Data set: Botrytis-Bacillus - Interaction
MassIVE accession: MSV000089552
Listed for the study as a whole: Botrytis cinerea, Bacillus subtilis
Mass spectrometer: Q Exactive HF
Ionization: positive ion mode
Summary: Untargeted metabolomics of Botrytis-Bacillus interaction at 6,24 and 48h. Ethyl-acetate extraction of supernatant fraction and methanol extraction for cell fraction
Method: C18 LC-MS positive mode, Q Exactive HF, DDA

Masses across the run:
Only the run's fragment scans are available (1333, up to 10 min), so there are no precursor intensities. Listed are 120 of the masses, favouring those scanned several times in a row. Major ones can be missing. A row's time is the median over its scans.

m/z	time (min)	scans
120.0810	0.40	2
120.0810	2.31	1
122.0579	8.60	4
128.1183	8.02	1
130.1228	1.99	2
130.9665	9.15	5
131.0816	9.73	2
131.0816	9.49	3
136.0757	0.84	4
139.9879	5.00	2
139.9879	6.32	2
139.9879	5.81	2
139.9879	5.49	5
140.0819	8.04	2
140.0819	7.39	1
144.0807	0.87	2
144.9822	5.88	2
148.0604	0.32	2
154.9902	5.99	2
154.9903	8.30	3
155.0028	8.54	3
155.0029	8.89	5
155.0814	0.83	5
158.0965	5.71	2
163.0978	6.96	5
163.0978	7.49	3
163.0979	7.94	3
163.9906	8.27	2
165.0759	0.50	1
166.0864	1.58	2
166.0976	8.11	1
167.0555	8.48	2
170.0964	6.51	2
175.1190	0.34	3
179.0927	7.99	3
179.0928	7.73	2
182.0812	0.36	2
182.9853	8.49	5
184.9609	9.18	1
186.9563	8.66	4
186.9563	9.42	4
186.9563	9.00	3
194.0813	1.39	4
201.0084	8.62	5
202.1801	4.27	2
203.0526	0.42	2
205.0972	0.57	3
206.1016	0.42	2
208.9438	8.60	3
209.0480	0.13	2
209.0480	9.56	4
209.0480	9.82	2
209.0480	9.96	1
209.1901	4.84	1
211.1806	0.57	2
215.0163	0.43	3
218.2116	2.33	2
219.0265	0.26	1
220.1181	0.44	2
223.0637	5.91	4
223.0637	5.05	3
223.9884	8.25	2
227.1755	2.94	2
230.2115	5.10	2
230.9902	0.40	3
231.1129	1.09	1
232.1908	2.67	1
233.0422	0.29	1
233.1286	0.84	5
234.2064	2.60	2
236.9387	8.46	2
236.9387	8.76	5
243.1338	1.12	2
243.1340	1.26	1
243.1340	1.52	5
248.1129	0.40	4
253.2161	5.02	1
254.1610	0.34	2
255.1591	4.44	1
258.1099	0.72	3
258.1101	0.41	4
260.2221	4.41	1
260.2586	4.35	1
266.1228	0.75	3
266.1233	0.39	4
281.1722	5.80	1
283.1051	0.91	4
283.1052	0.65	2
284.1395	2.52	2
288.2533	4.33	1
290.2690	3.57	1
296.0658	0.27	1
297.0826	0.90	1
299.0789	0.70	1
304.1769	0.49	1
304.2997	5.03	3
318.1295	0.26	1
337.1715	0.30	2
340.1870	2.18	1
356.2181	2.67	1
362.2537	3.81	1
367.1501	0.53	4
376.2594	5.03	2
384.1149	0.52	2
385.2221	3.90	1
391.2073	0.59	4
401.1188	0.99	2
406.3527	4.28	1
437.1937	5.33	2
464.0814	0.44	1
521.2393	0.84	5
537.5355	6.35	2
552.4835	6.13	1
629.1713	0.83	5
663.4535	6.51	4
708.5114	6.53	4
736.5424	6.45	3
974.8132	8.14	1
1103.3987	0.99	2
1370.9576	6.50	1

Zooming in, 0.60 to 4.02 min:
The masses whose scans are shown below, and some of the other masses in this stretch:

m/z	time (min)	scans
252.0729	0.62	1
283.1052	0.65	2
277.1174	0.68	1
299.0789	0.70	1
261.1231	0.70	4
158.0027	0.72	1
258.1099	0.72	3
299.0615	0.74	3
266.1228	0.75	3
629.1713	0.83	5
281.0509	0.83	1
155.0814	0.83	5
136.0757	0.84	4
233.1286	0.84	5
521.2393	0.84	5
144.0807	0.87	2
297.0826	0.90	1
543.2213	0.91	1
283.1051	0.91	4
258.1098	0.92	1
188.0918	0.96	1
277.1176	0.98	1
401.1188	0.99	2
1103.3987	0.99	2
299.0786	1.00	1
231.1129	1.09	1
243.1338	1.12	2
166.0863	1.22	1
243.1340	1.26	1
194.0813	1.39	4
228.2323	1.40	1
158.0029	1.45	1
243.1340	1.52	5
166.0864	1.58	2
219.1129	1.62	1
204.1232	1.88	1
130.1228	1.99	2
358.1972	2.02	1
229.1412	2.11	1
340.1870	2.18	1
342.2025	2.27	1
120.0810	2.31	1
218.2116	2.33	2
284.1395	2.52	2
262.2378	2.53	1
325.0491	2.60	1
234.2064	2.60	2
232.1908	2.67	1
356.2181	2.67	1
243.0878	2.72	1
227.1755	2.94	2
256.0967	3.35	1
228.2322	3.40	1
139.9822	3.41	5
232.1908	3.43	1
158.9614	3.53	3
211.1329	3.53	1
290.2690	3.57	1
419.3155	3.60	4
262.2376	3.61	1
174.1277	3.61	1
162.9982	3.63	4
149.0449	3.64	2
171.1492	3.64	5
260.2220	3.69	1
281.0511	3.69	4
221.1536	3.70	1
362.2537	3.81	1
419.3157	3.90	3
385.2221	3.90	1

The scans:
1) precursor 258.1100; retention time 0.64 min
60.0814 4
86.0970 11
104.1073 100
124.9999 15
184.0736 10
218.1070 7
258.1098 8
Glycero-3-phosphocholine, C8H21NO6P, [M]+, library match (level 2). SMILES O(CC(O)CO)P(=O)(O)OCC[N+](C)(C)C.
Peak assignments:
  258.1098 precursor
  184.0736 C5H15NO4P+
  124.9999 C2H6O4P+
  104.1073 C5H14NO+
  86.0970 C5H12N+
  60.0814 C3H10N+

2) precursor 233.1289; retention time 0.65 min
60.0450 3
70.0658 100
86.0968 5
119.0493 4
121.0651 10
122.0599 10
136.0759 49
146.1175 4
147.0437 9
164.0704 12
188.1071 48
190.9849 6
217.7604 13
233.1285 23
The ion is C13H17N2O2+.
Peak assignments:
  233.1285 precursor
  188.1071 C12H14NO+
  164.0704 C9H10NO2+
  147.0437 C9H7O2+
  136.0759 C8H10NO+
  122.0599 C7H8NO+
  121.0651 C8H9O+
  119.0493 C8H7O+
  86.0968 C5H12N+
  70.0658 C4H8N+

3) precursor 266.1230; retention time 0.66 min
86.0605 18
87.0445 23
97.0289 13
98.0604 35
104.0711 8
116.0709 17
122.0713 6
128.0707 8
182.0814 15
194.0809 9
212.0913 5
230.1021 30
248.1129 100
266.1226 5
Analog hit: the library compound | O=CC(NCC(O)CO)C(O)C(O)C(O)CO | [M+H]+ | delta +12.0000 | +C. Formula C10H19NO7, [M+H]+. The scaffold is a hypothesis.
Peak assignments:
  266.1226 precursor
  248.1129 C10H18NO6+
  230.1021 C10H16NO5+
  212.0913 C10H14NO4+
  194.0809 C10H12NO3+
  182.0814 C9H12NO3+
  128.0707 C6H10NO2+
  116.0709 C5H10NO2+
  104.0711 C4H10NO2+
  98.0604 C5H8NO+
  97.0289 C5H5O2+
  86.0605 C4H8NO+

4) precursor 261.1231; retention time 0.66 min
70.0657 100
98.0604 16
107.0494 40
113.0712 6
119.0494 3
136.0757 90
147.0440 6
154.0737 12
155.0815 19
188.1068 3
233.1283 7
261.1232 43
Neutral formula C14H16N2O3 ([M+H]+); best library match cyclo(tyrosyl-prolyl), SMILES O=C1C(Cc2ccc(O)cc2)N=C(O)C2CCCN12.
Peak assignments:
  261.1232 precursor
  233.1283 C13H17N2O2+
  188.1068 C12H14NO+
  155.0815 C7H11N2O2+ (*C1N=C(O)C2CCCN2C1=O)
  154.0737 C7H10N2O2+•
  147.0440 C9H7O2+
  136.0757 C8H10NO+ tyrosine immonium
  119.0494 C8H7O+
  113.0712 C5H9N2O+
  107.0494 C7H7O+ hydroxybenzyl
  98.0604 C5H8NO+
  70.0657 C4H8N+ pyrrolinium (proline/pyrrolidine immonium)

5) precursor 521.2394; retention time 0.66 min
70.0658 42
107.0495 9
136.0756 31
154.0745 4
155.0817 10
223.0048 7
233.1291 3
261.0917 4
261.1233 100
The ion is C28H33N4O6+. Likely class: Carboxylic acids and derivatives.
Peak assignments:
  261.1233 C14H17N2O3+
  155.0817 C7H11N2O2+
  136.0756 C8H10NO+
  107.0495 C7H7O+
  70.0658 C4H8N+

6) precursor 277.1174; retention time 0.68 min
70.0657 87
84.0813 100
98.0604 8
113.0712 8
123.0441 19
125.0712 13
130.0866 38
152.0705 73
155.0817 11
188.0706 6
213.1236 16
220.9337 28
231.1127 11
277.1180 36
Tentatively JS-3, O=C1NC(Cc2ccc(O)c(O)c2)C(=O)N2CCCC12 or a related isomer (C14H16N2O4, [M+H]+).
Peak assignments:
  277.1180 precursor
  231.1127 C13H15N2O2+
  188.0706 C11H10NO2+
  155.0817 C7H11N2O2+
  152.0705 C8H10NO2+
  130.0866 C6H12NO2+
  125.0712 C6H9N2O+
  123.0441 C7H7O2+
  113.0712 C5H9N2O+
  98.0604 C5H8NO+
  84.0813 C5H10N+
  70.0657 C4H8N+

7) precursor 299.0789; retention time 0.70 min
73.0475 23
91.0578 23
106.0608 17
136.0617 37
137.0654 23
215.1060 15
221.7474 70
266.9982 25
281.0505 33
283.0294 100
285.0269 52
Ion formula probably C14H16KN2O3+. Another ion of the same compound would help confirm this.

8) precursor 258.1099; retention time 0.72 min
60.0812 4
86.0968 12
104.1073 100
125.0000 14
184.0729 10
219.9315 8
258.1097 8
C8H21NO6P, seen as [M]+. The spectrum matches Glycero-3-phosphocholine, [N+](C)(C)(C)CCOP(=O)(O)OCC(O)CO (MSI level 2).
Peak assignments:
  258.1097 precursor
  184.0729 C5H15NO4P+
  125.0000 C2H6O4P+
  104.1073 C5H14NO+
  86.0968 C5H12N+
  60.0812 C3H10N+

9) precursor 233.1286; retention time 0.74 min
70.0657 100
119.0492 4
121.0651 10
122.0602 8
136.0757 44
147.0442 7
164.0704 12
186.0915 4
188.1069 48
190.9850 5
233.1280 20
The ion is C13H17N2O2+.
Peak assignments:
  233.1280 precursor
  188.1069 C12H14NO+
  164.0704 C9H10NO2+
  147.0442 C9H7O2+
  136.0757 C8H10NO+
  122.0602 C7H8NO+
  121.0651 C8H9O+
  119.0492 C8H7O+
  70.0657 C4H8N+

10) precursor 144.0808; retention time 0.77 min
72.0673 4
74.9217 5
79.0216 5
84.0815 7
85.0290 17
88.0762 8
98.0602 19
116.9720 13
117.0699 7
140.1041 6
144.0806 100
The ion is C10H10N+. This scan alone may not settle the call.

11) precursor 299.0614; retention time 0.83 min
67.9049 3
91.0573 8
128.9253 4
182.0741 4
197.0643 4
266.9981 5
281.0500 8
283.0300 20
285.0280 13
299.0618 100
Likely metal adduct ion.

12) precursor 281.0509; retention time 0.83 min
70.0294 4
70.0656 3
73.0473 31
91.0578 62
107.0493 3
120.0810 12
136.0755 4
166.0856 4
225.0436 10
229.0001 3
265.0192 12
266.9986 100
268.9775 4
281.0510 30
Likely siloxane background ion.

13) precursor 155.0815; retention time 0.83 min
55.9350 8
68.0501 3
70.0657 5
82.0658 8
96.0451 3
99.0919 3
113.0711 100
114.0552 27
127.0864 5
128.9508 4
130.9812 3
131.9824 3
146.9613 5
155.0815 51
Likely formula C7H10N2O2 ([M+H]+, ion C7H11N2O2+).
Peak assignments:
  155.0815 precursor
  127.0864 C6H11N2O+
  114.0552 C5H8NO2+
  113.0711 C5H9N2O+
  82.0658 C5H8N+
  70.0657 C4H8N+

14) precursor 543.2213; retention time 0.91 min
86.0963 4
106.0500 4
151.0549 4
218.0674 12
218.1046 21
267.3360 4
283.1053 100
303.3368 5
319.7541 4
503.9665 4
The ion is C28H32N4NaO6+. Another ion of the same compound would help confirm this.
Peak assignments:
  283.1053 C14H16N2NaO3+
  218.1046 C12H14N2O2+•
  218.0674 C9H11N2NaO3+•
  106.0500 C3H8NO3+

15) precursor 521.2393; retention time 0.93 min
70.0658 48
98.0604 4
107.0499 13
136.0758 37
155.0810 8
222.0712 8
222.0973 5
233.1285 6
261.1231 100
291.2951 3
The ion is C28H33N4O6+. Likely class: Carboxylic acids and derivatives.
Peak assignments:
  261.1231 C14H17N2O3+
  233.1285 C13H17N2O2+
  222.0973 C8H16NO6+
  155.0810 C7H11N2O2+
  136.0758 C8H10NO+
  107.0499 C7H7O+
  98.0604 C5H8NO+
  70.0658 C4H8N+

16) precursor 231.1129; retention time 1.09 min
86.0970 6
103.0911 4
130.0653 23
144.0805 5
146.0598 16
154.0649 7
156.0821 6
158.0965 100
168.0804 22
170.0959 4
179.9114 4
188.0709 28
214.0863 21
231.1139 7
Neutral formula C13H14N2O2 ([M+H]+); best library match Tetrahydroharman-3-carboxylic acid, SMILES CC1NC(C(=O)O)Cc2c1[nH]c1ccccc21.
Peak assignments:
  231.1139 precursor
  214.0863 C13H12NO2+
  188.0709 C11H10NO2+
  170.0959 C12H12N+
  168.0804 C12H10N+
  158.0965 C11H12N+
  154.0649 C11H8N+
  146.0598 C9H8NO+
  144.0805 C10H10N+
  130.0653 C9H8N+ indolylmethyl (quinolinium)

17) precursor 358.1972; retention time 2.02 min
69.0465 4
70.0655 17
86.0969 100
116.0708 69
Likely formula C16H27N3O6 ([M+H]+, ion C16H28N3O6+).
Chance of each structure for C16H27N3O6 [M+H]+:
  CCC(C)C(NC(=O)C(CO)NC(C)=O)C(=O)N1CCCC1C(=O)O (in silico): 0.12
  none of these: 0.88
Peak assignments:
  116.0708 C5H10NO2+
  86.0969 C5H12N+
  70.0655 C4H8N+

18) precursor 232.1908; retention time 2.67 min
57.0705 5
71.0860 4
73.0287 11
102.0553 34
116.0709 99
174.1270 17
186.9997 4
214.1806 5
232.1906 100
Likely formula C12H25NO3 ([M+H]+, ion C12H26NO3+).
Peak assignments:
  232.1906 precursor
  214.1806 C12H24NO2+
  116.0709 C5H10NO2+
  102.0553 C4H8NO2+
  73.0287 C3H5O2+
  71.0860 C5H11+
  57.0705 C4H9+

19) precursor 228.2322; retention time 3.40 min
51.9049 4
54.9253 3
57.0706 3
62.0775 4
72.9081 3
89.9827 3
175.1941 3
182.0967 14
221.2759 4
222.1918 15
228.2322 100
Ion formula probably C14H30NO+. This scan alone may not settle the call.

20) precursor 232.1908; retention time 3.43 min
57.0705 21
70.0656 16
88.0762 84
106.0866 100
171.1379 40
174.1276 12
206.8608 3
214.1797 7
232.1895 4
Likely N,N-bis(2-hydroxyethyl)octanamide, CCCCCCCC(=O)N(CCO)CCO (C12H25NO3, [M+H]+).
Chance of each structure for C12H25NO3 [M+H]+:
  N,N-bis(2-hydroxyethyl)octanamide, CCCCCCCC(=O)N(CCO)CCO: 0.77
  none of these: 0.23
Peak assignments:
  232.1895 precursor
  214.1797 C12H24NO2+
  171.1379 C10H19O2+
  106.0866 C4H12NO2+ (*N(CCO)CCO)
  88.0762 C4H10NO+
  70.0656 C4H8N+
  57.0705 C4H9+ (*CCCC)

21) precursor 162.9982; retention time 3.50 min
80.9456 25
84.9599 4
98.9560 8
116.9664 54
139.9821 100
Likely inorganic or metal-containing ion.

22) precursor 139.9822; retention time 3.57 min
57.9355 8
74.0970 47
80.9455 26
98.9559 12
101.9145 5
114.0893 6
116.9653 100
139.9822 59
Likely inorganic or metal-containing ion.

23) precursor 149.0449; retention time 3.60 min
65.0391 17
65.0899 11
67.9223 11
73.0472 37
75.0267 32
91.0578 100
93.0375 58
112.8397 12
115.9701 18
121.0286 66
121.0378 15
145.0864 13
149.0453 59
Ion formula probably C5H9O5+. This scan alone may not settle the call. Much of the strong signal is not assigned to this ion.

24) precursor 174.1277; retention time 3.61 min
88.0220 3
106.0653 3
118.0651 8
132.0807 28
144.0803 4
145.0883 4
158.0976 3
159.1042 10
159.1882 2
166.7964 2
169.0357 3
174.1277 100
Likely 2,2,4-Trimethyl-1,2-dihydroquinoline, CC1=CC(C)(C)Nc2ccccc21 (C12H15N, [M+H]+). Likely class: Quinolines and derivatives.
Chance of each structure for C12H15N [M+H]+:
  2,2,4-Trimethyl-1,2-dihydroquinoline, CC1=CC(C)(C)Nc2ccccc21: 0.85
  none of these: 0.15
Peak assignments:
  174.1277 precursor
  159.1042 C11H13N+•
  158.0976 C11H12N+
  145.0883 C10H11N+•
  144.0803 C10H10N+
  132.0807 C9H10N+
  118.0651 C8H8N+
  106.0653 C7H8N+

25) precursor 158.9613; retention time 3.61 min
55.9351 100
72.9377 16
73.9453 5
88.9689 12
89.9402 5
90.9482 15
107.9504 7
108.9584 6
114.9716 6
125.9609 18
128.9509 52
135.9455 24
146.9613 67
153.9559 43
Likely salt cluster ion.

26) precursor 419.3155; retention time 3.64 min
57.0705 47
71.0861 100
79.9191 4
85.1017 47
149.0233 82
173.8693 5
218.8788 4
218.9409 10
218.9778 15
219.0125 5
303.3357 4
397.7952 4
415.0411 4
Likely formula C26H42O4 ([M+H]+, ion C26H43O4+).
Peak assignments:
  149.0233 C8H5O3+
  85.1017 C6H13+
  71.0861 C5H11+
  57.0705 C4H9+

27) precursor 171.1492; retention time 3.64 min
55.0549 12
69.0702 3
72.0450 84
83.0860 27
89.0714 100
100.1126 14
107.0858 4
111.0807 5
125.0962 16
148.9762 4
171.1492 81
Likely formula C9H18N2O ([M+H]+, ion C9H19N2O+).
Chance of each structure for C9H18N2O [M+H]+:
  3-Cyclohexyl-1,1-dimethylurea, CN(C)C(=O)NC1CCCCC1: 0.27
  none of these: 0.73
Peak assignments:
  171.1492 precursor
  125.0962 C8H13O+
  111.0807 C7H11O+
  107.0858 C8H11+
  100.1126 C6H14N+
  89.0714 C3H9N2O+
  83.0860 C6H11+
  72.0450 C3H6NO+
  55.0549 C4H7+

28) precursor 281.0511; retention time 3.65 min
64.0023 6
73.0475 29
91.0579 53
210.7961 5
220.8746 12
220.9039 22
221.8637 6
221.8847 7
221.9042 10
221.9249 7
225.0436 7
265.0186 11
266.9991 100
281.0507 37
Likely siloxane background ion.

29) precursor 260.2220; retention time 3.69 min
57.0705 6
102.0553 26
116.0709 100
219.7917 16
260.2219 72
Likely formula C14H29NO3 ([M+H]+, ion C14H30NO3+).
Peak assignments:
  260.2219 precursor
  116.0709 C5H10NO2+
  102.0553 C4H8NO2+
  57.0705 C4H9+

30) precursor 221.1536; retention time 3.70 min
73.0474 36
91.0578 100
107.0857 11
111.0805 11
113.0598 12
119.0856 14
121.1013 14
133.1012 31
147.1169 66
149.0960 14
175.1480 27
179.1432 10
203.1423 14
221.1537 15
Likely formula C14H20O2 ([M+H]+, ion C14H21O2+).
Peak assignments:
  221.1537 precursor
  203.1423 C14H19O+
  179.1432 C12H19O+
  175.1480 C13H19+
  149.0960 C10H13O+
  147.1169 C11H15+
  133.1012 C10H13+
  121.1013 C9H13+
  119.0856 C9H11+
  113.0598 C6H9O2+
  111.0805 C7H11O+
  107.0857 C8H11+

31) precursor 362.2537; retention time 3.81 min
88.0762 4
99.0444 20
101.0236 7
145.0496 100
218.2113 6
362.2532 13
Ion formula probably C18H36NO6+.
Peak assignments:
  362.2532 precursor
  218.2113 C12H28NO2+
  145.0496 C6H9O4+
  101.0236 C4H5O3+
  99.0444 C5H7O2+
  88.0762 C4H10NO+

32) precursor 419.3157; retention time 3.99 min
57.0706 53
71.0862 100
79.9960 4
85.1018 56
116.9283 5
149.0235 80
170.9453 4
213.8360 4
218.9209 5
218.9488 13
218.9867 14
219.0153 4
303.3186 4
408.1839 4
Likely formula C26H42O4 ([M+H]+, ion C26H43O4+).
Peak assignments:
  149.0235 C8H5O3+
  85.1018 C6H13+
  71.0862 C5H11+
  57.0706 C4H9+

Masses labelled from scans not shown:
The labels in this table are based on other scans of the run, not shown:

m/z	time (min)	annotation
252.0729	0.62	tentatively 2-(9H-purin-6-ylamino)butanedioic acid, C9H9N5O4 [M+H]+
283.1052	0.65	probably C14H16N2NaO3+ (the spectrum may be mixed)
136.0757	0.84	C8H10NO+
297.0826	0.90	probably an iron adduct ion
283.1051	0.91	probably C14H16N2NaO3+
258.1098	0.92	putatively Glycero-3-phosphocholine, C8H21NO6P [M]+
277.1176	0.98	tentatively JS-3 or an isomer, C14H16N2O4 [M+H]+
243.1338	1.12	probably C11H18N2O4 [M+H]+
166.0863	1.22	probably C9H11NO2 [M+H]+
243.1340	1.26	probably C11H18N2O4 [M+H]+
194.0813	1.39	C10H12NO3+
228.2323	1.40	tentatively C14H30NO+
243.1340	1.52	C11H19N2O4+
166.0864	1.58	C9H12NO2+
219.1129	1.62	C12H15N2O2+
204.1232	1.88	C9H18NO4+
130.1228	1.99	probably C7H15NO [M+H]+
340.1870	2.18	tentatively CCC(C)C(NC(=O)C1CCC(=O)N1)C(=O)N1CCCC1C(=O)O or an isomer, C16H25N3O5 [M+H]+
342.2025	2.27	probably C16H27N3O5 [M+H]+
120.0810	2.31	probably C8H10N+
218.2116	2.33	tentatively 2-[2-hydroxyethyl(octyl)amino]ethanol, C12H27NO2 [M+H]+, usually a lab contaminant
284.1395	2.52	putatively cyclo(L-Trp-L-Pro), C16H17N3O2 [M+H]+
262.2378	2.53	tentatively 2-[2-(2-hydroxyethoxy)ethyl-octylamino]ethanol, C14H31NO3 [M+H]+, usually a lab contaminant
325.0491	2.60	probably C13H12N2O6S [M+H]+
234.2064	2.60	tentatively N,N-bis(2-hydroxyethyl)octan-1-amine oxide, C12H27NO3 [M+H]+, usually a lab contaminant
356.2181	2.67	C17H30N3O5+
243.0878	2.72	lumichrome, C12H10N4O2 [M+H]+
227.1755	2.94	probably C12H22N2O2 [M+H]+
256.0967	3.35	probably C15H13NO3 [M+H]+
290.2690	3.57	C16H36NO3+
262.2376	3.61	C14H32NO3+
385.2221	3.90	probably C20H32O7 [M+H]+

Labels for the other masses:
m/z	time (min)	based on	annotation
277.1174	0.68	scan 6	tentatively JS-3 or an isomer, C14H16N2O4 [M+H]+
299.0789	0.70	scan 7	tentatively C14H16KN2O3+
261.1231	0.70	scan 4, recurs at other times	putatively cyclo(tyrosyl-prolyl), C14H16N2O3 [M+H]+ (perhaps background, or a peak's tail)
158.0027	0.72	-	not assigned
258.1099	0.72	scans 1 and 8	putatively Glycero-3-phosphocholine, C8H21NO6P [M]+
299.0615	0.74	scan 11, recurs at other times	probably a metal adduct ion (perhaps background, or a peak's tail)
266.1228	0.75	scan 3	probably C10H19NO7 [M+H]+
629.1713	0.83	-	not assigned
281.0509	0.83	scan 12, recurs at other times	probably a siloxane background ion (perhaps background, or a peak's tail)
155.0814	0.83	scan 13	probably C7H10N2O2 [M+H]+
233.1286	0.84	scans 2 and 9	C13H17N2O2+
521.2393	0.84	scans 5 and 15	C28H33N4O6+
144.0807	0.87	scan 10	probably C10H10N+
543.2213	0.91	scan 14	probably C28H32N4NaO6+
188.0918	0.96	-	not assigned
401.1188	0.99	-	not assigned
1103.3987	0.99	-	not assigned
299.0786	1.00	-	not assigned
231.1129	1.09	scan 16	putatively Tetrahydroharman-3-carboxylic acid, C13H14N2O2 [M+H]+
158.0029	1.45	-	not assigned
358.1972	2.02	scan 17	probably C16H27N3O6 [M+H]+
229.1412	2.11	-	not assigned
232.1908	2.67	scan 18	probably C12H25NO3 [M+H]+
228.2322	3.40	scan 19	tentatively C14H30NO+
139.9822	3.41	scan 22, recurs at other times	probably an inorganic or metal-containing ion (perhaps background, or a peak's tail)
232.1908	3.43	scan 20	likely N,N-bis(2-hydroxyethyl)octanamide, C12H25NO3 [M+H]+, usually a lab contaminant
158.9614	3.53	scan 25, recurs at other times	probably a salt cluster ion (perhaps background, or a peak's tail)
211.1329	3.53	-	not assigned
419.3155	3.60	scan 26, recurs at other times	probably C26H42O4 [M+H]+ (perhaps background, or a peak's tail)
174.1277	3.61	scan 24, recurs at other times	likely 2,2,4-Trimethyl-1,2-dihydroquinoline, C12H15N [M+H]+, usually a lab contaminant (perhaps background, or a peak's tail)
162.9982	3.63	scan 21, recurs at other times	probably an inorganic or metal-containing ion (perhaps background, or a peak's tail)
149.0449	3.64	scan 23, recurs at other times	tentatively C5H9O5+ (the spectrum may be mixed) (perhaps background, or a peak's tail)
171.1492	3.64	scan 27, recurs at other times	probably C9H18N2O [M+H]+ (perhaps background, or a peak's tail)
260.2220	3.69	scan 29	probably C14H29NO3 [M+H]+
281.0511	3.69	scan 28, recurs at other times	probably a siloxane background ion (perhaps background, or a peak's tail)
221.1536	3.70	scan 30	probably C14H20O2 [M+H]+
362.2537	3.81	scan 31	tentatively C18H36NO6+
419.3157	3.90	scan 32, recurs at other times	probably C26H42O4 [M+H]+ (perhaps background, or a peak's tail)